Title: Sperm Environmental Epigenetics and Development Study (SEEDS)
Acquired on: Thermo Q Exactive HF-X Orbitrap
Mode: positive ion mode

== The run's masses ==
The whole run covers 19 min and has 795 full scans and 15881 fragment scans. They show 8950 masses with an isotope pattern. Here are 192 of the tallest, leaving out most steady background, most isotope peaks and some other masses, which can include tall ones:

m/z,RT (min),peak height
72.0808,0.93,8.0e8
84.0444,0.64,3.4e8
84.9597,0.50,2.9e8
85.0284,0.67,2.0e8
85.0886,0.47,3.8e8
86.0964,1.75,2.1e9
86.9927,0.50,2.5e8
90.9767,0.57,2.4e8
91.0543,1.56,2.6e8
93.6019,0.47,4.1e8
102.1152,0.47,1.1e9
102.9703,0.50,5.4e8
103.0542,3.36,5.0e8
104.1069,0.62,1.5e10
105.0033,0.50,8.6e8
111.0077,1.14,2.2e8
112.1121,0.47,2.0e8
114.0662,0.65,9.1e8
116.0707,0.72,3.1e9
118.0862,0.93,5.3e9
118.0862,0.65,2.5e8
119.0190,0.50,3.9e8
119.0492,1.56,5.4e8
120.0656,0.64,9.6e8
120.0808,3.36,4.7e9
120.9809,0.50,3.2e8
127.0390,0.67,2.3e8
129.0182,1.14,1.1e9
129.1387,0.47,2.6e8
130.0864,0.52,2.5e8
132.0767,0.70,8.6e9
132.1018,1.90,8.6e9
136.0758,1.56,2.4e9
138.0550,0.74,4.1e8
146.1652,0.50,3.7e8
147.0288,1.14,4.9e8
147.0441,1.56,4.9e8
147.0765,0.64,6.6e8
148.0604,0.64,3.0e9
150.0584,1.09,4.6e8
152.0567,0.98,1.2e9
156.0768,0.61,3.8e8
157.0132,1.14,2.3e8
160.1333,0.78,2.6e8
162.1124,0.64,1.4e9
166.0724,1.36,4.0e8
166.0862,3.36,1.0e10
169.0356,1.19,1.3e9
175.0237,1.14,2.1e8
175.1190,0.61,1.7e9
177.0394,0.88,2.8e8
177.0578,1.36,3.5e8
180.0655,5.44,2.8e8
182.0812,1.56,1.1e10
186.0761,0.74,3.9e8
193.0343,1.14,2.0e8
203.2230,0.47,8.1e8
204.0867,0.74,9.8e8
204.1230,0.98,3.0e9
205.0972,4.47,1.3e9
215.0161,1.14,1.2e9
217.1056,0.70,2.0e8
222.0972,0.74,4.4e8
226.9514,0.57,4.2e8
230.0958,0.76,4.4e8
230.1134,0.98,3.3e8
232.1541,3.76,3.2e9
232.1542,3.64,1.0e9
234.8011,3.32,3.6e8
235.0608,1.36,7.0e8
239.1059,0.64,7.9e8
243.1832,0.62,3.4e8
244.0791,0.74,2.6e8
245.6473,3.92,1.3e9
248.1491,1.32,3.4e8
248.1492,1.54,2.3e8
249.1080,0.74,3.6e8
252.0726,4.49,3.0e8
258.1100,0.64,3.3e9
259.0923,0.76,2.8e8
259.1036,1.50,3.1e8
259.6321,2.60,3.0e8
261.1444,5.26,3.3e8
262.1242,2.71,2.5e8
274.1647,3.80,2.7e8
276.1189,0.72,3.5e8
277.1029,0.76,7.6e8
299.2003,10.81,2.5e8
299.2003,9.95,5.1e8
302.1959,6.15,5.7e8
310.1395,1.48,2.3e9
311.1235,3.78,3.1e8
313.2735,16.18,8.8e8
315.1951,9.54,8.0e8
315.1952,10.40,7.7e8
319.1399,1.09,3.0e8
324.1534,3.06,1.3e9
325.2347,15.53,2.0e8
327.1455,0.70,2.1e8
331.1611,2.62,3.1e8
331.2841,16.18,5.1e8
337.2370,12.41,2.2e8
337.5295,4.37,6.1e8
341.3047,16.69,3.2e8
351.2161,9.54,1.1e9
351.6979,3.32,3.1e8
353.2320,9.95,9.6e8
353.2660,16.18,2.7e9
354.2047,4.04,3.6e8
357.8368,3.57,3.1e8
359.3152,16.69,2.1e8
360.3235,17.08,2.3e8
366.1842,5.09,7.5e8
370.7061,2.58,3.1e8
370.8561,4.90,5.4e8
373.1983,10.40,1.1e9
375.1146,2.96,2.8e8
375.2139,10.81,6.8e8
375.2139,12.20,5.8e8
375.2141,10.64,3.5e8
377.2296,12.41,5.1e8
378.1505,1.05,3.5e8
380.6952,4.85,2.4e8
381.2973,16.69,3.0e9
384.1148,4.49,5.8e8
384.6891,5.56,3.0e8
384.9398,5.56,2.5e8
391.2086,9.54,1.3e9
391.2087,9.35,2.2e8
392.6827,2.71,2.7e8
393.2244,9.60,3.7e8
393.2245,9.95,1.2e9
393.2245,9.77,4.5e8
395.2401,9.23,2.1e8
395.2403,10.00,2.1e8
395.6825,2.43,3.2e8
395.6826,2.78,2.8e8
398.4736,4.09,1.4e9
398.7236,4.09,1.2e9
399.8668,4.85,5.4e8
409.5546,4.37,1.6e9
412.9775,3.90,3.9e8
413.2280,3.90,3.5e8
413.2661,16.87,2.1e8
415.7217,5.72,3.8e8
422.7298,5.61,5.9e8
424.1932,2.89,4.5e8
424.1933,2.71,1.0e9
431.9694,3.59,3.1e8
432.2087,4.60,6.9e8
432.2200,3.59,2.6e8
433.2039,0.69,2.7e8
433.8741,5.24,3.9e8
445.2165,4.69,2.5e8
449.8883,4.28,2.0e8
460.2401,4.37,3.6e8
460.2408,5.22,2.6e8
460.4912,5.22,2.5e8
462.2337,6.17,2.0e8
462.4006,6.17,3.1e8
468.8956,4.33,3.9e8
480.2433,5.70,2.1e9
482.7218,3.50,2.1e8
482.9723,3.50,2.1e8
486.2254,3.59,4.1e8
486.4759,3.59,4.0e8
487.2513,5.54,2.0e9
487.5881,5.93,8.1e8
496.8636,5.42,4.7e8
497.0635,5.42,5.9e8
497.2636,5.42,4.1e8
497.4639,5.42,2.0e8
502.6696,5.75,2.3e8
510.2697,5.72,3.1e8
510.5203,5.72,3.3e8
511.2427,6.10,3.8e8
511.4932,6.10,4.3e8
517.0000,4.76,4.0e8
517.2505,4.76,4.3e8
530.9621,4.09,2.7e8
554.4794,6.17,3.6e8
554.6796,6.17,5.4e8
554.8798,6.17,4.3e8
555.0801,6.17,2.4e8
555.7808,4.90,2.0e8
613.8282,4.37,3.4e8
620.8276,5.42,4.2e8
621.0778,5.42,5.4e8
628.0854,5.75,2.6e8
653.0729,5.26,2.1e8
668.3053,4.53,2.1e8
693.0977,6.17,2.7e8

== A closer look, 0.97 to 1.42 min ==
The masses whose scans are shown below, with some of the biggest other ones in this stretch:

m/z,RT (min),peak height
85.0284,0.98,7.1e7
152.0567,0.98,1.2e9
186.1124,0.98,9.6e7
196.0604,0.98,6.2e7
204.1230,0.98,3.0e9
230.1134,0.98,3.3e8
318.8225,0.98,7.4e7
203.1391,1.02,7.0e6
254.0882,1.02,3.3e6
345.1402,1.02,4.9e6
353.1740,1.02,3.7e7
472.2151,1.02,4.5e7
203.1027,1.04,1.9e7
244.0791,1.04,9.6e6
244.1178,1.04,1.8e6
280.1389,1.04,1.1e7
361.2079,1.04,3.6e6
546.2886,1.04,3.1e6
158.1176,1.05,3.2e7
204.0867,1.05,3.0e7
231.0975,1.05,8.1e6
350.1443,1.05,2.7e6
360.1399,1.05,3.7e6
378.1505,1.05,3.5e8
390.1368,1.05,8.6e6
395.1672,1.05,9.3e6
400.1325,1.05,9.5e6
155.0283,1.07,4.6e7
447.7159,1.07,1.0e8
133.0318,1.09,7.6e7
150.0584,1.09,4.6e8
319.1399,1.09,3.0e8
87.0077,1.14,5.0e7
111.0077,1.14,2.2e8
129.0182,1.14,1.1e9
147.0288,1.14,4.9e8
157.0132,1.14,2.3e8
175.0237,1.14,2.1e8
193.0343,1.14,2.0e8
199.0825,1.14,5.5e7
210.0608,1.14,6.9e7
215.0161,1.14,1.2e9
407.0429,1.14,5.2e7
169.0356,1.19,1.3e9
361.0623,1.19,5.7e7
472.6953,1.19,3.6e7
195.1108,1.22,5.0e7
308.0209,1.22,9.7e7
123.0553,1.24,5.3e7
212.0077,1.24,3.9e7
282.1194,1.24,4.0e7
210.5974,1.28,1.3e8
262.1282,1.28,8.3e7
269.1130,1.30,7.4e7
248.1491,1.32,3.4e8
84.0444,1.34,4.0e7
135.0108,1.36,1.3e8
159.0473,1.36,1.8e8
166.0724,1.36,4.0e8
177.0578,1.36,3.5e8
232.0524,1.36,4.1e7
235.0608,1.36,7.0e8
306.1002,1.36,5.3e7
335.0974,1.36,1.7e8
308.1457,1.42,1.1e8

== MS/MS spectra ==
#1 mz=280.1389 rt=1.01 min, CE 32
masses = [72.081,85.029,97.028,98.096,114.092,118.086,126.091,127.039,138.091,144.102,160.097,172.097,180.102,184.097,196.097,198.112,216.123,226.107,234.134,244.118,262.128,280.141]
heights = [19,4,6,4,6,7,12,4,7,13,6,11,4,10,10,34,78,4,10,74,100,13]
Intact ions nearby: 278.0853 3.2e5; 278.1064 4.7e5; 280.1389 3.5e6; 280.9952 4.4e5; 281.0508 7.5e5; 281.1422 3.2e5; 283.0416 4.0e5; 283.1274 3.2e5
[M+H]+ of C11H21NO7; a weak lead is CC(C)C(NC(C=O)C(O)C(O)C(O)CO)C(=O)O or something close to it. Confidence 0.68. Likely class: Carboxylic acids and derivatives.
Candidates for C11H21NO7 [M+H]+, with the chance of each: CC(C)C(NC(C=O)C(O)C(O)C(O)CO)C(=O)O, p=0.43; N-(1-deoxy-fructopyranos-1-yl)-valine betaine, CC(C)C(NCC1(O)OCC(O)C(O)C1O)C(=O)O, p=0.07; CC(C)C(N)C(=O)OCC1(O)OC(CO)C(O)C1O, p=0.05; something else, p=0.45
Peaks: 72.081 C4H10N+; 97.028 C5H5O2+; 114.092 C6H12NO+ loss of C5H10O6; 118.086 C5H12NO2+ loss of C6H10O5; 126.091 C7H12NO+ loss of C4H10O6; 127.039 C6H7O3+; 138.091 C8H12NO+; 144.102 C7H14NO2+ loss of C4H8O5; 160.097 C7H14NO3+ loss of C4H8O4; 172.097 C8H14NO3+ loss of C3H8O4; 180.102 C10H14NO2+; 184.097 C9H14NO3+; 196.097 C10H14NO3+; 198.112 C10H16NO3+; 216.123 C10H18NO4+ loss of CH2O2 + H2O; 226.107 C11H16NO4+ loss of 3 H2O; 234.134 C10H20NO5+ loss of CH2O2; 244.118 C11H18NO5+ loss of 2 H2O; 262.128 C11H20NO6+ loss of H2O; 280.141 C11H22NO7+ precursor

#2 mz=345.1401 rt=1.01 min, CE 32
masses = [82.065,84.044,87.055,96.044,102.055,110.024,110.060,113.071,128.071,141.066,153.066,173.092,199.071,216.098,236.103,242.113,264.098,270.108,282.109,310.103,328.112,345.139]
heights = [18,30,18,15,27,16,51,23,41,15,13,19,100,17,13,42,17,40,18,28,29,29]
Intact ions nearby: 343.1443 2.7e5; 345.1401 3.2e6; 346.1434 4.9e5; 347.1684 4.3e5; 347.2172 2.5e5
Ion formula C13H21N4O7+; adduct and structure open. Confidence 0.93.
Peaks: 82.065 C5H8N+; 84.044 C4H6NO+; 87.055 C3H7N2O+; 96.044 C5H6NO+; 102.055 C4H8NO2+; 110.024 C5H4NO2+; 110.060 C6H8NO+; 113.071 C5H9N2O+; 128.071 C6H10NO2+; 141.066 C6H9N2O2+; 153.066 C7H9N2O2+ loss of C6H12N2O5; 173.092 C7H13N2O3+ loss of C6H8N2O4; 199.071 C8H11N2O4+ loss of C5H10N2O3; 216.098 C8H14N3O4+ loss of C5H7NO3; 236.103 C11H14N3O3+ loss of C2H7NO4; 242.113 C10H16N3O4+ loss of C3H5NO3; 264.098 C12H14N3O4+; 270.108 C11H16N3O5+ loss of C2H5NO2; 282.109 C12H16N3O5+ loss of CH5NO2; 310.103 C13H16N3O6+ loss of H2O + NH3; 345.139 C13H21N4O7+ precursor

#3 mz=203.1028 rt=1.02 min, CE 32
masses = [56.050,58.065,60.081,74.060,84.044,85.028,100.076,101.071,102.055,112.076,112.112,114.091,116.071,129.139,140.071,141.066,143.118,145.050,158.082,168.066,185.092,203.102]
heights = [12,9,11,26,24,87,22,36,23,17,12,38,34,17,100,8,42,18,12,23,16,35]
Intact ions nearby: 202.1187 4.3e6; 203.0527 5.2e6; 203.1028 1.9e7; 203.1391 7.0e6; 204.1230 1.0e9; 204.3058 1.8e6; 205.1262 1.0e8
Ion formula C8H15N2O4+; adduct and structure open. Confidence 0.90.
Peaks: 56.050 C3H6N+ loss of C5H9NO4; 58.065 C3H8N+ loss of C5H7NO4; 60.081 C3H10N+ loss of C5H5NO4; 74.060 C3H8NO+ loss of C5H7NO3; 84.044 C4H6NO+ loss of C4H9NO3; 85.028 C4H5O2+ loss of C4H10N2O2; 100.076 C5H10NO+ loss of C3H5NO3; 101.071 C4H9N2O+ loss of C4H6O3; 102.055 C4H8NO2+ loss of C4H7NO2; 112.076 C6H10NO+ loss of C2H5NO3; 112.112 C7H14N+ loss of CHNO4; 114.091 C6H12NO+ loss of C2H3NO3; 116.071 C5H10NO2+ loss of C3H5NO2; 140.071 C7H10NO2+ loss of CH5NO2; 141.066 C6H9N2O2+ loss of C2H6O2; 145.050 C6H9O4+ loss of C2H6N2; 158.082 C7H12NO3+ loss of CH3NO; 168.066 C8H10NO3+ loss of H2O + NH3; 185.092 C8H13N2O3+ loss of H2O; 203.102 C8H15N2O4+ precursor

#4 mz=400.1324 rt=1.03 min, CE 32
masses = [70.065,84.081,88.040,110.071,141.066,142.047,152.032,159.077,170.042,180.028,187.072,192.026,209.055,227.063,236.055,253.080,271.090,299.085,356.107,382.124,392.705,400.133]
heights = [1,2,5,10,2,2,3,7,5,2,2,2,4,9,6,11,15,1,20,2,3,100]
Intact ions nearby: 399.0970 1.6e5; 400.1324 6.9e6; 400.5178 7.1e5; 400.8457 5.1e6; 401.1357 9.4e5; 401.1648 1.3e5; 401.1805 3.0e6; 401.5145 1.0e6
C14H23N3NaO9+; most likely C14H23N3O9 as [M+Na]+. No structure assigned. Confidence 1.00.
Candidates for C14H23N3O9 [M+Na]+, with the chance of each: Thr-Glu-Glu, CC(O)C(N)C(=O)NC(CCC(=O)O)C(=O)NC(CCC(=O)O)C(=O)O, p=0.44; something else, p=0.56
Peaks: 70.065 C4H8N+; 84.081 C5H10N+; 88.040 C3H6NO2+; 110.071 C5H8N3+; 141.066 C6H9N2O2+; 152.032 C5H7NNaO3+; 159.077 C6H11N2O3+; 170.042 C5H9NNaO4+; 180.028 C6H7NNaO4+; 187.072 C7H11N2O4+; 227.063 C7H12N2NaO5+ loss of C7H11NO4; 236.055 C11H10NO5+; 253.080 C9H14N2NaO5+ loss of C5H9NO4; 271.090 C9H16N2NaO6+ loss of C5H7NO3; 299.085 C10H16N2NaO7+ loss of C4H7NO2; 356.107 C12H19N3NaO8+ loss of C2H4O; 400.133 C14H23N3NaO9+ precursor

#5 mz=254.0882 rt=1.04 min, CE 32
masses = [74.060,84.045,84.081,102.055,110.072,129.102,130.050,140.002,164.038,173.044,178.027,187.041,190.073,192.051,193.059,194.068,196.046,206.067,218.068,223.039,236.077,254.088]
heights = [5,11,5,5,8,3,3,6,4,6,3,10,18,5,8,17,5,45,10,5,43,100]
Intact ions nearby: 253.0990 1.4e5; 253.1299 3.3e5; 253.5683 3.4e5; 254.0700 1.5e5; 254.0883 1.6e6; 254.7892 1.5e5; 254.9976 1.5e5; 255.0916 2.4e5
C9H12N5O4+; most likely C9H11N5O4 as [M+H]+. No structure assigned. Confidence 0.94. Likely class: Pteridines and derivatives.
Peaks: 74.060 C3H8NO+ loss of C6H4N4O3; 84.045 C4H6NO+ loss of C5H6N4O3; 84.081 C5H10N+ loss of C4H2N4O4; 102.055 C4H8NO2+ loss of C5H4N4O2; 110.072 C5H8N3+ loss of C4H4N2O4; 130.050 C5H8NO3+ loss of C4H4N4O; 173.044 C5H7N3O4+•; 190.073 C8H8N5O+ loss of CH2O2 + H2O; 192.051 C7H6N5O2+ loss of C2H6O2; 193.059 C7H7N5O2+•; 194.068 C7H8N5O2+ loss of C2H4O2; 196.046 C6H6N5O3+ loss of C3H6O; 206.067 C8H8N5O2+ loss of CH4O2; 218.068 C9H8N5O2+ loss of 2 H2O; 236.077 C9H10N5O3+ loss of H2O; 254.088 C9H12N5O4+ precursor

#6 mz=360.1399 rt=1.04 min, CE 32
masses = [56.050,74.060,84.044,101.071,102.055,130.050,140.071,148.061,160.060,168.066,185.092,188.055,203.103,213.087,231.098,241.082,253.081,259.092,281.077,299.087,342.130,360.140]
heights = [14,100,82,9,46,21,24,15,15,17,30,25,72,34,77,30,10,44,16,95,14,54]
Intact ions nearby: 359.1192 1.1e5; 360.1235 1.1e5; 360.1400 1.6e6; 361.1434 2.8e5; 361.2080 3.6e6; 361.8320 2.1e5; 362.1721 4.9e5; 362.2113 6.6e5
Ion formula C14H22N3O8+; adduct and structure open. Confidence 0.99.
Peaks: 56.050 C3H6N+; 74.060 C3H8NO+; 84.044 C4H6NO+; 101.071 C4H9N2O+; 102.055 C4H8NO2+; 130.050 C5H8NO3+; 140.071 C7H10NO2+; 148.061 C5H10NO4+; 160.060 C6H10NO4+; 168.066 C8H10NO3+ loss of C6H12N2O5; 185.092 C8H13N2O3+ loss of C6H9NO5; 188.055 C7H10NO5+ loss of C7H12N2O3; 203.103 C8H15N2O4+ loss of C6H7NO4; 213.087 C9H13N2O4+ loss of C5H9NO4; 231.098 C9H15N2O5+ loss of C5H7NO3; 241.082 C10H13N2O5+ loss of C4H9NO3; 253.081 C11H13N2O5+ loss of C3H9NO3; 259.092 C10H15N2O6+ loss of C4H7NO2; 281.077 C12H13N2O6+; 299.087 C12H15N2O7+ loss of C2H7NO; 342.130 C14H20N3O7+ loss of H2O; 360.140 C14H22N3O8+ precursor

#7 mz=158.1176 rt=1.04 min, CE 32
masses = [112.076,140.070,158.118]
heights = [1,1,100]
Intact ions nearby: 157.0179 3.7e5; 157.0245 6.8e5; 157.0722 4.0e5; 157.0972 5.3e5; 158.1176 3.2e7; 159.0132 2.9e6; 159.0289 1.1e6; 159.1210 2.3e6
Ion formula C8H16NO2+; adduct and structure open. Confidence 0.98.
Peaks: 112.076 C6H10NO+ loss of C2H6O; 158.118 C8H16NO2+ precursor

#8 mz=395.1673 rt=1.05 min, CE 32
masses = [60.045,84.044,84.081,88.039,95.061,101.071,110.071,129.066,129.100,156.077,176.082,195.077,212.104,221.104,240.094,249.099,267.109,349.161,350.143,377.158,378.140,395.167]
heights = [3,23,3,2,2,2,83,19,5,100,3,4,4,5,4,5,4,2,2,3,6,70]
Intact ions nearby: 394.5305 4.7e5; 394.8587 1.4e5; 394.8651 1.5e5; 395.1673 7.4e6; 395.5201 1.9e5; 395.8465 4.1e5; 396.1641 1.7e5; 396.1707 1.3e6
C16H23N6O6+; most likely C16H22N6O6 as [M+H]+. No structure assigned. Confidence 0.91.
Candidates for C16H22N6O6 [M+H]+, with the chance of each: NC(=O)CCC(NC(=O)C1CCC(=O)N1)C(=O)NC(Cc1cnc[nH]1)C(=O)O (in silico), p=0.15; something else, p=0.85
Peaks: 84.044 C4H6NO+; 110.071 C5H8N3+; 129.066 C5H9N2O2+; 156.077 C6H10N3O2+; 195.077 C9H11N2O3+; 212.104 C9H14N3O3+ loss of C7H9N3O3; 221.104 C10H13N4O2+ loss of C6H10N2O4; 378.140 C16H20N5O6+ loss of NH3; 395.167 C16H23N6O6+ precursor

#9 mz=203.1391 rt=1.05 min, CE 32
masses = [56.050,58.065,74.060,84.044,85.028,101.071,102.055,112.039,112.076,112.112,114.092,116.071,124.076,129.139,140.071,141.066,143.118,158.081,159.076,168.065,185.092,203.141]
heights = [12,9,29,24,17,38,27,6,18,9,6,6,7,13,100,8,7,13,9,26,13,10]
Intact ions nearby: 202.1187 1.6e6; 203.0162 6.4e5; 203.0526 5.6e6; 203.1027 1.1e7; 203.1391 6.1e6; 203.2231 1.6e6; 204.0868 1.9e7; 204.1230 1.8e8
Ion formula C9H19N2O3+; adduct and structure open. Confidence 0.98.
Peaks: 56.050 C3H6N+ loss of C6H13NO3; 58.065 C3H8N+ loss of C6H11NO3; 74.060 C3H8NO+ loss of C6H11NO2; 84.044 C4H6NO+ loss of C5H13NO2; 85.028 C4H5O2+ loss of C5H14N2O; 101.071 C4H9N2O+ loss of C5H10O2; 102.055 C4H8NO2+ loss of C5H11NO; 112.076 C6H10NO+ loss of C3H9NO2; 112.112 C7H14N+ loss of C2H5NO3; 114.092 C6H12NO+ loss of C3H7NO2; 116.071 C5H10NO2+ loss of C4H9NO; 124.076 C7H10NO+; 129.139 C7H17N2+ loss of C2H2O3; 140.071 C7H10NO2+; 141.066 C6H9N2O2+; 143.118 C7H15N2O+ loss of C2H4O2; 158.081 C7H12NO3+ loss of C2H7N; 159.076 C6H11N2O3+ loss of C3H8; 203.141 C9H19N2O3+ precursor

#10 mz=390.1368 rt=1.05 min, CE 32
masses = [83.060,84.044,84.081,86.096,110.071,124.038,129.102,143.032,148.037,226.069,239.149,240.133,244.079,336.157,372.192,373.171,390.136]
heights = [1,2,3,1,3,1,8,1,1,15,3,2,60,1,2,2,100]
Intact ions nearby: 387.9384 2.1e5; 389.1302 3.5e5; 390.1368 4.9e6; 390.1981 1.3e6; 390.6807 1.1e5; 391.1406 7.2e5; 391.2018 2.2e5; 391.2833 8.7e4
C14H25NNaO10+; most likely C14H25NO10 as [M+Na]+. No structure assigned. Confidence 0.99. Likely class: Organooxygen compounds.
Candidates for C14H25NO10 [M+Na]+, with the chance of each: CC(=O)NC1C(O)OC(CO)C(O)C1OC1OC(C)C(O)C(O)C1O, p=0.24; CC(=O)NC1C(OC2OC(C)C(O)C(O)C2O)OC(CO)C(O)C1O, p=0.11; alpha-Fucp-(1->4)-GlcpNAc, CC(=O)NC1C(O)OC(CO)C(OC2OC(C)C(O)C(O)C2O)C1O, p=0.03; something else, p=0.62
Peaks: 84.081 C5H10N+; 226.069 C8H13NNaO5+ loss of C6H12O5; 239.149 C10H23O6+ loss of C4H2NNaO4; 244.079 C8H15NNaO6+ loss of C6H10O4; 390.136 C14H25NNaO10+ precursor

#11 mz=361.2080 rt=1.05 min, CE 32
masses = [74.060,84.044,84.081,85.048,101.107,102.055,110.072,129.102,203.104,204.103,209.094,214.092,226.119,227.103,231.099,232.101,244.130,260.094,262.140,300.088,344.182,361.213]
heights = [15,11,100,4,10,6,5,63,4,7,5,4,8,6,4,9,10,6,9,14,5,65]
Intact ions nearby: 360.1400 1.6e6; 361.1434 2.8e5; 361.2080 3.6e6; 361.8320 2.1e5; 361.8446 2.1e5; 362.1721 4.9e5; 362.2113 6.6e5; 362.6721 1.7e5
Formula candidates: C15H29N4O6+ 0.90. The first would be C15H28N4O6 as [M+H]+. If C15H29N4O6+: assigned ions: 344.182 C15H26N3O6+, 262.140 C10H20N3O5+, 244.130 C10H18N3O4+, 227.103 C10H15N2O4+, 226.119 C10H16N3O3+, 129.102 C6H13N2O+, 110.072 C5H8N3+, 102.055 C4H8NO2+, 101.107 C5H13N2+, 84.081 C5H10N+, 84.044 C4H6NO+, 74.060 C3H8NO+.

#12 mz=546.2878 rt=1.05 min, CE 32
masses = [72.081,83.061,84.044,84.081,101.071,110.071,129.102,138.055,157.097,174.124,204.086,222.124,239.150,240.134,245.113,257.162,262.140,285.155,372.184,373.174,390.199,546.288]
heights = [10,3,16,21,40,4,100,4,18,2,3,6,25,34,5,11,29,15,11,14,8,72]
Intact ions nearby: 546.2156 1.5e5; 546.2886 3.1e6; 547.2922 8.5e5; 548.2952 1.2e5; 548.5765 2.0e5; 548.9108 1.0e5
C22H40N7O9+; most likely C22H39N7O9 as [M+H]+. No structure assigned. Confidence 0.99. Likely class: Carboxylic acids and derivatives.
Candidates for C22H39N7O9 [M+H]+, with the chance of each: CC(C)C(NC(=O)CN)C(=O)NC(CCC(N)=O)C(=O)NC(CCCCN)C(=O)NC(CC(=O)O)C(=O)O (in silico), p=0.12; something else, p=0.88
Peaks: 72.081 C4H10N+; 84.044 C4H6NO+; 84.081 C5H10N+; 101.071 C4H9N2O+; 129.102 C6H13N2O+; 157.097 C7H13N2O2+; 222.124 C11H16N3O2+; 240.134 C11H18N3O3+; 245.113 C10H17N2O5+; 262.140 C10H20N3O5+; 372.184 C10H26N7O8+ loss of C12H14O; 373.174 C17H27NO8+•; 390.199 C15H28N5O7+ loss of C7H12N2O2; 546.288 C22H40N7O9+ precursor

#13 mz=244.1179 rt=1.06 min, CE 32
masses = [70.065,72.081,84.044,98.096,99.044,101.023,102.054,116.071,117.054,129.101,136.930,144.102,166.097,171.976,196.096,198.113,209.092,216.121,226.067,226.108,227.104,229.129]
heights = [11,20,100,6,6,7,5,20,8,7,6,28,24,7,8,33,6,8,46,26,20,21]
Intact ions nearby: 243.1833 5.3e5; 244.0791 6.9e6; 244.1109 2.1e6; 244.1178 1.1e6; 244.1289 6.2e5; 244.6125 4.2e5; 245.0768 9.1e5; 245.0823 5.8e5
Elutes with scan 1, and together they fit one molecule, C11H21NO7, as [M+H]+ there and [M+H-2H2O]+ here. That would make the ion C11H18NO5+.
Peaks: 70.065 C4H8N+ loss of C7H10O5; 72.081 C4H10N+ loss of C7H8O5; 84.044 C4H6NO+ loss of C7H12O4; 98.096 C6H12N+ loss of C5H6O5; 99.044 C5H7O2+ loss of C6H11NO3; 101.023 C4H5O3+ loss of C7H13NO2; 102.054 C4H8NO2+ loss of C7H10O3; 116.071 C5H10NO2+ loss of C6H8O3; 117.054 C5H9O3+ loss of C6H9NO2; 144.102 C7H14NO2+ loss of C4H4O3; 198.113 C10H16NO3+ loss of CH2O2; 226.108 C11H16NO4+ loss of H2O

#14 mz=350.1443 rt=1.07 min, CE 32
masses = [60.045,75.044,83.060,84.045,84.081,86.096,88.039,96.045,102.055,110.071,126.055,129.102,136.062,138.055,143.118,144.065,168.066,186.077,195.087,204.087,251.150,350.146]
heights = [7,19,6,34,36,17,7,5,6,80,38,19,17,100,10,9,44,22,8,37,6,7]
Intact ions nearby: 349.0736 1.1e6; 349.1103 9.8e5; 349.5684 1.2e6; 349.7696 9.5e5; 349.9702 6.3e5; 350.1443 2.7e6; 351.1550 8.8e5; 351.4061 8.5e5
Ion formula C14H24NO9+; adduct and structure open. Confidence 1.00.
Peaks: 60.045 C2H6NO+; 75.044 C3H7O2+; 84.045 C4H6NO+; 84.081 C5H10N+; 86.096 C5H12N+; 88.039 C3H6NO2+; 96.045 C5H6NO+; 102.055 C4H8NO2+; 126.055 C6H8NO2+; 138.055 C7H8NO2+; 144.065 C6H10NO3+; 168.066 C8H10NO3+ loss of C6H14O6; 186.077 C8H12NO4+ loss of C6H12O5; 195.087 C7H15O6+ loss of C7H9NO3; 204.087 C8H14NO5+ loss of C6H10O4; 251.150 C11H23O6+ loss of C3HNO3; 350.146 C14H24NO9+ precursor

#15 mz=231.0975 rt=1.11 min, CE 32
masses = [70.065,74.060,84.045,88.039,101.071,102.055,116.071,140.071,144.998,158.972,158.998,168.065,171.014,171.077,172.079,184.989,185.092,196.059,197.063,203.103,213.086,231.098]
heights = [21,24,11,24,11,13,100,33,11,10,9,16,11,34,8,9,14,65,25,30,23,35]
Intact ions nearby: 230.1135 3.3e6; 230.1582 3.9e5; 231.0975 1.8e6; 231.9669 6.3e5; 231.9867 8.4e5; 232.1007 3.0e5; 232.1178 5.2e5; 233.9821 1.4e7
Likely Aspartyl-proline, NC(CC(=O)O)C(=O)N1CCCC1C(=O)O or a close isomer (C9H14N2O5, [M+H]+). Confidence 0.72. Likely class: Carboxylic acids and derivatives.
Peaks: 70.065 C4H8N+ loss of C5H7NO5; 74.060 C3H8NO+ loss of C6H7NO4; 84.045 C4H6NO+ loss of C5H9NO4; 88.039 C3H6NO2+ loss of C6H9NO3; 101.071 C4H9N2O+ loss of C5H6O4; 102.055 C4H8NO2+ loss of C5H7NO3; 116.071 C5H10NO2+ loss of C4H5NO3; 140.071 C7H10NO2+ loss of C2H5NO3; 168.065 C8H10NO3+ loss of CH5NO2; 171.077 C7H11N2O3+ loss of C2H4O2; 185.092 C8H13N2O3+ loss of CH2O2; 203.103 C8H15N2O4+ loss of CO; 231.098 C9H15N2O5+ precursor

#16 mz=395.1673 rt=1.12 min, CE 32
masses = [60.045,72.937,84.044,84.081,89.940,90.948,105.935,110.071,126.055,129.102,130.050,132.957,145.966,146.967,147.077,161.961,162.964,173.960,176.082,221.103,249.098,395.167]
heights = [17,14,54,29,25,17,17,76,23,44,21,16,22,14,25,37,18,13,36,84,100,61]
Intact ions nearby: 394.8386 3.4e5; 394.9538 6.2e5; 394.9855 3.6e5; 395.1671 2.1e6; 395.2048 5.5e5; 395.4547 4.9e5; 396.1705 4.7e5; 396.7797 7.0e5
C16H23N6O6+; most likely C16H22N6O6 as [M+H]+. No structure assigned. Confidence 0.85. The spectrum may be mixed.
Candidates for C16H22N6O6 [M+H]+, with the chance of each: NC(=O)CCC(NC(=O)C(Cc1cnc[nH]1)NC(=O)C1CCC(=O)N1)C(=O)O (in silico), p=0.20; something else, p=0.80
Peaks: 60.045 C2H6NO+; 84.044 C4H6NO+; 84.081 C5H10N+; 110.071 C5H8N3+; 126.055 C6H8NO2+; 129.102 C6H13N2O+; 130.050 C5H8NO3+; 147.077 C5H11N2O3+; 176.082 C9H10N3O+; 221.103 C10H13N4O2+ loss of C6H10N2O4; 249.098 C11H13N4O3+ loss of C5H10N2O3; 395.167 C16H23N6O6+ precursor

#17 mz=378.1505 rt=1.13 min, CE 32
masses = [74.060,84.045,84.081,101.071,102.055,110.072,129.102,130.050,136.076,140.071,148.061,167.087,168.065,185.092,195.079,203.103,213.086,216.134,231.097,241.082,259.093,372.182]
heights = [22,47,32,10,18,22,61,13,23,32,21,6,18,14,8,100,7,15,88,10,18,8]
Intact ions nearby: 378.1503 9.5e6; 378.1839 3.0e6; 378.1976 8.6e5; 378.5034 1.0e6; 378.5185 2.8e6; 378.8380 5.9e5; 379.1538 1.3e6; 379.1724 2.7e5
Elutes with scan 4, and together they fit one molecule, C14H23N3O9, as [M+Na]+ there and [M+H]+ here. [M+H]+ of C14H23N3O9; a weak lead is Thr-Glu-Glu, CC(O)C(N)C(=O)NC(CCC(=O)O)C(=O)NC(CCC(=O)O)C(=O)O or something close to it. Confidence 0.51.
Candidates for C14H23N3O9 [M+H]+, with the chance of each: Thr-Glu-Glu, CC(O)C(N)C(=O)NC(CCC(=O)O)C(=O)NC(CCC(=O)O)C(=O)O, p=0.35; something else, p=0.65
Peaks: 74.060 C3H8NO+; 84.045 C4H6NO+; 84.081 C5H10N+; 101.071 C4H9N2O+; 102.055 C4H8NO2+; 110.072 C5H8N3+; 129.102 C6H13N2O+; 130.050 C5H8NO3+; 136.076 C8H10NO+; 140.071 C7H10NO2+; 148.061 C5H10NO4+; 168.065 C8H10NO3+; 185.092 C8H13N2O3+ loss of C6H11NO6; 203.103 C8H15N2O4+ loss of C6H9NO5; 216.134 C9H18N3O3+ loss of C5H6O6; 231.097 C9H15N2O5+ loss of C5H9NO4; 241.082 C10H13N2O5+ loss of C4H11NO4; 259.093 C10H15N2O6+ loss of C4H9NO3

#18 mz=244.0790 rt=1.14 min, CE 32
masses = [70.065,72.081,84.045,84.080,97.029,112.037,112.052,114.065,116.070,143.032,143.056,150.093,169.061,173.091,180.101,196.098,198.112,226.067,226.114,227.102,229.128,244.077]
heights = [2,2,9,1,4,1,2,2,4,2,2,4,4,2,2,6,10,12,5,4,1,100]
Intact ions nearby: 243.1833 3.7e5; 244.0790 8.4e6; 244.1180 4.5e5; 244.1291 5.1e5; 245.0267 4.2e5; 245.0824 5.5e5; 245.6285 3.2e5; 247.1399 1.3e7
Comes out with scan 10, whose fragments include this mass, so it may be a piece broken off in the ion source. From this scan alone: Small ions: 169.061 C7H9N2O3+, 84.080 C5H10N+, 84.045 C4H6NO+, 72.081 C4H10N+, 70.065 C4H8N+. Possible markers: 84.045 (glutamate or glutamine fragment).

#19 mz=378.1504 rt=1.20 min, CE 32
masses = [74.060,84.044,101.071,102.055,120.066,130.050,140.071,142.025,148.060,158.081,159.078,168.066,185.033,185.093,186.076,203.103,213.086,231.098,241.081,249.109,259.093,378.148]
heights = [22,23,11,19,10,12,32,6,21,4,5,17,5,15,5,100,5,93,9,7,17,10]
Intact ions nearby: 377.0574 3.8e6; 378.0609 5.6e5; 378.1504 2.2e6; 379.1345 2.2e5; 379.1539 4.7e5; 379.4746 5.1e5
Elutes with scan 4, and together they fit one molecule, C14H23N3O9, as [M+Na]+ there and [M+H]+ here. [M+H]+ of C14H23N3O9; a weak lead is Thr-Glu-Glu, CC(O)C(N)C(=O)NC(CCC(=O)O)C(=O)NC(CCC(=O)O)C(=O)O or something close to it. Confidence 0.52.
Candidates for C14H23N3O9 [M+H]+, with the chance of each: Thr-Glu-Glu, CC(O)C(N)C(=O)NC(CCC(=O)O)C(=O)NC(CCC(=O)O)C(=O)O, p=0.35; something else, p=0.65
Peaks: 74.060 C3H8NO+; 84.044 C4H6NO+; 101.071 C4H9N2O+; 102.055 C4H8NO2+; 120.066 C4H10NO3+; 130.050 C5H8NO3+; 140.071 C7H10NO2+; 142.025 C4H4N3O3+; 148.060 C5H10NO4+; 158.081 C7H12NO3+; 168.066 C8H10NO3+; 185.093 C8H13N2O3+ loss of C6H11NO6; 186.076 C8H12NO4+ loss of C6H12N2O5; 203.103 C8H15N2O4+ loss of C6H9NO5; 231.098 C9H15N2O5+ loss of C5H9NO4; 241.081 C10H13N2O5+ loss of C4H11NO4; 249.109 C9H17N2O6+ loss of C5H7NO3; 259.093 C10H15N2O6+ loss of C4H9NO3; 378.148 C14H24N3O9+ precursor

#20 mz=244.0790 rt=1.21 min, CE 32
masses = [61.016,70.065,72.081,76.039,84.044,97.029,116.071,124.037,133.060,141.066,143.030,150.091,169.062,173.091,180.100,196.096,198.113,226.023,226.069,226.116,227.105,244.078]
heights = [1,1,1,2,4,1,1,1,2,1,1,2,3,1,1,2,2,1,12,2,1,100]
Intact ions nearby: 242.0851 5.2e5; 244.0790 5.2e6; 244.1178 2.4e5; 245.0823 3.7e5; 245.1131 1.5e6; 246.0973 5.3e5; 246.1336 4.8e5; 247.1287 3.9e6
Comes out with scan 10, which has this ion among its fragments, so it may be a piece formed before the scan. Without that clue: [M+Na]+ of C8H15NO6; a weak lead is N-acetylglucosamine, CC(=O)NC1C(O)OC(CO)C(O)C1O or something close to it. Confidence 0.53. Likely class: Organooxygen compounds.
Candidates for C8H15NO6 [M+Na]+, with the chance of each: N-acetylglucosamine, CC(=O)NC1C(O)OC(CO)C(O)C1O, p=0.26; N-Acetyl-D-Mannosamine, CC(=O)NC(C=O)C(O)C(O)C(O)CO, p=0.08; CN(C=O)C1C(O)OC(CO)C(O)C1O, p=0.06; something else, p=0.60
Peaks: 70.065 C4H8N+ loss of C4H7NaO6; 72.081 C4H10N+ loss of C4H5NaO6; 76.039 C2H6NO2+ loss of C6H9NaO4; 84.044 C4H6NO+ loss of C4H9NaO5; 97.029 C5H5O2+; 116.071 C5H10NO2+ loss of C3H5NaO4; 124.037 C4H7NNaO2+ loss of C4H8O4; 226.069 C8H13NNaO5+ loss of H2O; 244.078 C8H15NNaO6+ precursor

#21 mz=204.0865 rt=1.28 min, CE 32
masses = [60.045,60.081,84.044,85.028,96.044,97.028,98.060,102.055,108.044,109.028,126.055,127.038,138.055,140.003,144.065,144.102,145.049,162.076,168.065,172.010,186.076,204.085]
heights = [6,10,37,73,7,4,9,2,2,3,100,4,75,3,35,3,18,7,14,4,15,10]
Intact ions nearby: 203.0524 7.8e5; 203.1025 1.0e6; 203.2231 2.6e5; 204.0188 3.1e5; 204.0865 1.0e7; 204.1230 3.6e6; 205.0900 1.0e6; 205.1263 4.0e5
[M+H-H2O]+ of C8H15NO6; best candidate, uncertain: N-acetylglucosamine, CC(=O)NC1C(O)OC(CO)C(O)C1O. Confidence 0.57. Likely class: Organooxygen compounds.
Candidates, with the chance of each: N-acetylglucosamine, CC(=O)NC1C(O)OC(CO)C(O)C1O as [M+H-H2O]+, p=0.57; N-Acetyl-glucopyranosylamine, CC(=O)NC1OC(CO)C(O)C(O)C1O as [M+H-H2O]+, p=0.09; CC1=NC2C(O1)OC(CO)C(O)C2O as [M+H]+, p=0.03; something else, p=0.31
Peaks: 60.045 C2H6NO+ loss of C6H8O4; 60.081 C3H10N+ loss of C5H4O5; 84.044 C4H6NO+ loss of C4H8O4; 85.028 C4H5O2+ loss of C4H9NO3; 96.044 C5H6NO+ loss of C3H8O4; 98.060 C5H8NO+ loss of C3H6O4; 126.055 C6H8NO2+ loss of C2H6O3; 138.055 C7H8NO2+; 144.065 C6H10NO3+ loss of C2H4O2; 145.049 C6H9O4+ loss of C2H5NO; 162.076 C6H12NO4+ loss of C2H2O; 168.065 C8H10NO3+ loss of 2 H2O; 186.076 C8H12NO4+ loss of H2O; 204.085 C8H14NO5+ precursor

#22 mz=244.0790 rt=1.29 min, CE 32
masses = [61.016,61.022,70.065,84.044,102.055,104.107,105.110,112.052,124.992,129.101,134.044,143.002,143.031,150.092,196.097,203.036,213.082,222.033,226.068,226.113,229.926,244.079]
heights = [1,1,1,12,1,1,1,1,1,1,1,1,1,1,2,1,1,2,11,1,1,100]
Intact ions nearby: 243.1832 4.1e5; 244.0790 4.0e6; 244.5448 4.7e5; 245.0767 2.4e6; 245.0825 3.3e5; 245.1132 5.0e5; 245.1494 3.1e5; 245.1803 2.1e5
This mass peaks at the same time as that of scan 10, which has this ion among its fragments, so it may be a piece broken off in the ion source. From this scan alone: [M+Na]+ of C8H15NO6; a weak lead is N-acetylglucosamine, CC(=O)NC1C(O)OC(CO)C(O)C1O or something close to it. Confidence 0.53. Likely class: Organooxygen compounds.
Candidates for C8H15NO6 [M+Na]+, with the chance of each: N-acetylglucosamine, CC(=O)NC1C(O)OC(CO)C(O)C1O, p=0.26; N-Acetyl-D-Mannosamine, CC(=O)NC(C=O)C(O)C(O)C(O)CO, p=0.08; CN(C=O)C1C(O)OC(CO)C(O)C1O, p=0.06; something else, p=0.60
Peaks: 70.065 C4H8N+ loss of C4H7NaO6; 84.044 C4H6NO+ loss of C4H9NaO5; 102.055 C4H8NO2+ loss of C4H7NaO4; 104.107 C5H14NO+ loss of C3HNaO5; 134.044 C4H8NO4+ loss of C4H7NaO2; 143.031 C4H8NaO4+ loss of C4H7NO2; 226.068 C8H13NNaO5+ loss of H2O; 244.079 C8H15NNaO6+ precursor

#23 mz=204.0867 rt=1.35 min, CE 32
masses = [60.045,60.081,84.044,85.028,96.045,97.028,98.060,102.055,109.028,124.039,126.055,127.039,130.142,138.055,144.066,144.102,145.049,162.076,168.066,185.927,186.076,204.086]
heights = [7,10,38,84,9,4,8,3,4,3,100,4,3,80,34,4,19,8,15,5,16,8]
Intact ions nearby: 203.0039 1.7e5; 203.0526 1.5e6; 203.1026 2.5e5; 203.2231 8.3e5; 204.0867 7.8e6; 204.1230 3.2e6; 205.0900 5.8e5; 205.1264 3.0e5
[M+H-H2O]+ of C8H15NO6; best candidate, uncertain: N-acetylglucosamine, CC(=O)NC1C(O)OC(CO)C(O)C1O. Confidence 0.57. Likely class: Organooxygen compounds.
Candidates, with the chance of each: N-acetylglucosamine, CC(=O)NC1C(O)OC(CO)C(O)C1O as [M+H-H2O]+, p=0.57; N-Acetyl-glucopyranosylamine, CC(=O)NC1OC(CO)C(O)C(O)C1O as [M+H-H2O]+, p=0.09; CC1=NC2C(O1)OC(CO)C(O)C2O as [M+H]+, p=0.03; something else, p=0.31
Peaks: 60.045 C2H6NO+ loss of C6H8O4; 60.081 C3H10N+ loss of C5H4O5; 84.044 C4H6NO+ loss of C4H8O4; 85.028 C4H5O2+ loss of C4H9NO3; 96.045 C5H6NO+ loss of C3H8O4; 97.028 C5H5O2+ loss of C3H9NO3; 98.060 C5H8NO+ loss of C3H6O4; 109.028 C6H5O2+; 126.055 C6H8NO2+ loss of C2H6O3; 127.039 C6H7O3+ loss of C2H7NO2; 138.055 C7H8NO2+; 144.066 C6H10NO3+ loss of C2H4O2; 145.049 C6H9O4+ loss of C2H5NO; 162.076 C6H12NO4+ loss of C2H2O; 168.066 C8H10NO3+ loss of 2 H2O; 186.076 C8H12NO4+ loss of H2O; 204.086 C8H14NO5+ precursor

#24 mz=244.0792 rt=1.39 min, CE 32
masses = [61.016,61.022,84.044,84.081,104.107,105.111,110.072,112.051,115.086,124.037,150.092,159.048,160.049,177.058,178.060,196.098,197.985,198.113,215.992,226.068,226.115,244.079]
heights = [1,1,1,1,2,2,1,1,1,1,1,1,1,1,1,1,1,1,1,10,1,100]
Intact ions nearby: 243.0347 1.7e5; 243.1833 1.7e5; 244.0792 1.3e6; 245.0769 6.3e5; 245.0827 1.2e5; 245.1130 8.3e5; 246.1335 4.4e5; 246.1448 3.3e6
This mass peaks at the same time as that of scan 10, whose fragments include this mass, so it may be a piece broken off in the ion source. Going by this scan only: C8H15NNaO6+; most likely C8H15NO6 as [M+Na]+. No structure assigned. This scan alone may not settle the call. Confidence 0.80.
Peaks: 84.044 C4H6NO+ loss of C4H9NaO5; 84.081 C5H10N+ loss of C3H5NaO6; 104.107 C5H14NO+ loss of C3HNaO5; 124.037 C4H7NNaO2+ loss of C4H8O4; 226.068 C8H13NNaO5+ loss of H2O; 244.079 C8H15NNaO6+ precursor

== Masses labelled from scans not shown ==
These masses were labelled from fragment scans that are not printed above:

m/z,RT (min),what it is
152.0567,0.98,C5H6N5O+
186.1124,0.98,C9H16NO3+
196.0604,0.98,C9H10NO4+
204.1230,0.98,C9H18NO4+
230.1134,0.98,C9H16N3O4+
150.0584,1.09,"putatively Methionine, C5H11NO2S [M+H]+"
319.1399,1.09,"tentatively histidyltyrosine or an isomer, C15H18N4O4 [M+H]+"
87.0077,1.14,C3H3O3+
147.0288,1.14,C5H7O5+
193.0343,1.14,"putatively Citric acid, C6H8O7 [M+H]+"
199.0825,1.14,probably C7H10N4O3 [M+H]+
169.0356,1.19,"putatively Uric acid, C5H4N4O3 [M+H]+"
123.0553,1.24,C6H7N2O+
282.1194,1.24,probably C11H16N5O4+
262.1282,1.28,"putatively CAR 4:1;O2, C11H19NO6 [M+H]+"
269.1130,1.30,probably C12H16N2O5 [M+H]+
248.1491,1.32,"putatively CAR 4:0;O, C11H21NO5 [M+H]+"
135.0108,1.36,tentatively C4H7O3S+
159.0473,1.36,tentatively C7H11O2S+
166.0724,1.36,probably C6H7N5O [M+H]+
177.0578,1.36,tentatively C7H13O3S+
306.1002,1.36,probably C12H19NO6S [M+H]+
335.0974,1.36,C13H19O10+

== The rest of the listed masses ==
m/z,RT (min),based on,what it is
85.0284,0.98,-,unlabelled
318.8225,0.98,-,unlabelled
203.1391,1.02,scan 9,C9H19N2O3+
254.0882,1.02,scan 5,probably C9H11N5O4 [M+H]+
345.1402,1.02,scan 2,C13H21N4O7+
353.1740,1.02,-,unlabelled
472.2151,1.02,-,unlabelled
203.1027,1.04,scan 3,C8H15N2O4+
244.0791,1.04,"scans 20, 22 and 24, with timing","tentatively N-acetylglucosamine or an isomer, C8H15NO6 [M+Na]+, though it may just be an in-source fragment of the molecule that gives 390.1368 (C14H25NO10)"
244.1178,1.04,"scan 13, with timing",probably [M+H-2H2O]+ of the molecule that gives 280.1389 (tentatively CC(C)C(NC(C=O)C(O)C(O)C(O)CO)C(=O)O or an isomer)
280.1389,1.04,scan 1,"tentatively CC(C)C(NC(C=O)C(O)C(O)C(O)CO)C(=O)O or an isomer, C11H21NO7 [M+H]+"
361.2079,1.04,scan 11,unlabelled
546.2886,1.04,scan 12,probably C22H39N7O9 [M+H]+
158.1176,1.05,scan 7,C8H16NO2+
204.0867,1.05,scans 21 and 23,"tentatively N-acetylglucosamine, C8H15NO6 [M+H-H2O]+"
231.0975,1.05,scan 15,"likely Aspartyl-proline or an isomer, C9H14N2O5 [M+H]+"
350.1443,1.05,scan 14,C14H24NO9+
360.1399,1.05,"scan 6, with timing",probably [M+H-H2O]+ of the molecule that gives 378.1505 (tentatively Thr-Glu-Glu or an isomer)
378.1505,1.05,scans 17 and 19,"tentatively Thr-Glu-Glu or an isomer, C14H23N3O9 [M+H]+"
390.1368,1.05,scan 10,probably C14H25NO10 [M+Na]+
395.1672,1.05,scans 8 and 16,probably C16H22N6O6 [M+H]+
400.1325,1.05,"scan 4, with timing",probably [M+Na]+ of the molecule that gives 378.1505 (tentatively Thr-Glu-Glu or an isomer)
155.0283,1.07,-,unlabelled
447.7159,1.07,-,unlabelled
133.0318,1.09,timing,probably [M+H-NH3]+ of the molecule that gives 150.0584 (putatively Methionine)
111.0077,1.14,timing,probably [M+H-2H2O]+ of the molecule that gives 147.0288 (C5H6O5)
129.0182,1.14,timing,probably [M+H-H2O]+ of the molecule that gives 147.0288 (C5H6O5)
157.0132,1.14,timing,probably [M+H-2H2O]+ of the molecule that gives 193.0343 (putatively Citric acid)
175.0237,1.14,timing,probably [M+H-H2O]+ of the molecule that gives 193.0343 (putatively Citric acid)
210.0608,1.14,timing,probably [M+NH4]+ of the molecule that gives 193.0343 (putatively Citric acid)
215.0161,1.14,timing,probably [M+Na]+ of the molecule that gives 193.0343 (putatively Citric acid)
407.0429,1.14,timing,probably [2M+Na]+ of the molecule that gives 193.0343 (putatively Citric acid)
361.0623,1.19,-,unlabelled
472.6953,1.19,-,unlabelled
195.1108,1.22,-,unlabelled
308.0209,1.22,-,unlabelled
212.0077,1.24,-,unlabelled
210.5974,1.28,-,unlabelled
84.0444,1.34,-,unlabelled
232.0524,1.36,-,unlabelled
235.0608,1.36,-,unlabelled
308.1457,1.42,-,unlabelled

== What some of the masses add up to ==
- At 1.04 min, 2 masses probably come from one molecule, tentatively CC(C)C(NC(C=O)C(O)C(O)C(O)CO)C(=O)O or an isomer (C11H21NO7): 280.1389 [M+H]+ and 244.1178 [M+H-2H2O]+.
- At 1.05 min, 3 masses probably come from one molecule, tentatively Thr-Glu-Glu or an isomer (C14H23N3O9): 378.1505 [M+H]+, 400.1325 [M+Na]+ and 360.1399 [M+H-H2O]+.
- At 1.09 min, 2 masses probably come from one molecule, putatively Methionine (C5H11NO2S): 150.0584 [M+H]+ and 133.0318 [M+H-NH3]+.
- At 1.14 min, 6 masses probably come from one molecule, putatively Citric acid (C6H8O7): 193.0343 [M+H]+, 215.0161 [M+Na]+, 210.0608 [M+NH4]+, 175.0237 [M+H-H2O]+, 157.0132 [M+H-2H2O]+ and 407.0429 [2M+Na]+.
- At 1.14 min, 3 masses probably come from one molecule, C5H6O5: 147.0288 [M+H]+, 129.0182 [M+H-H2O]+ and 111.0077 [M+H-2H2O]+.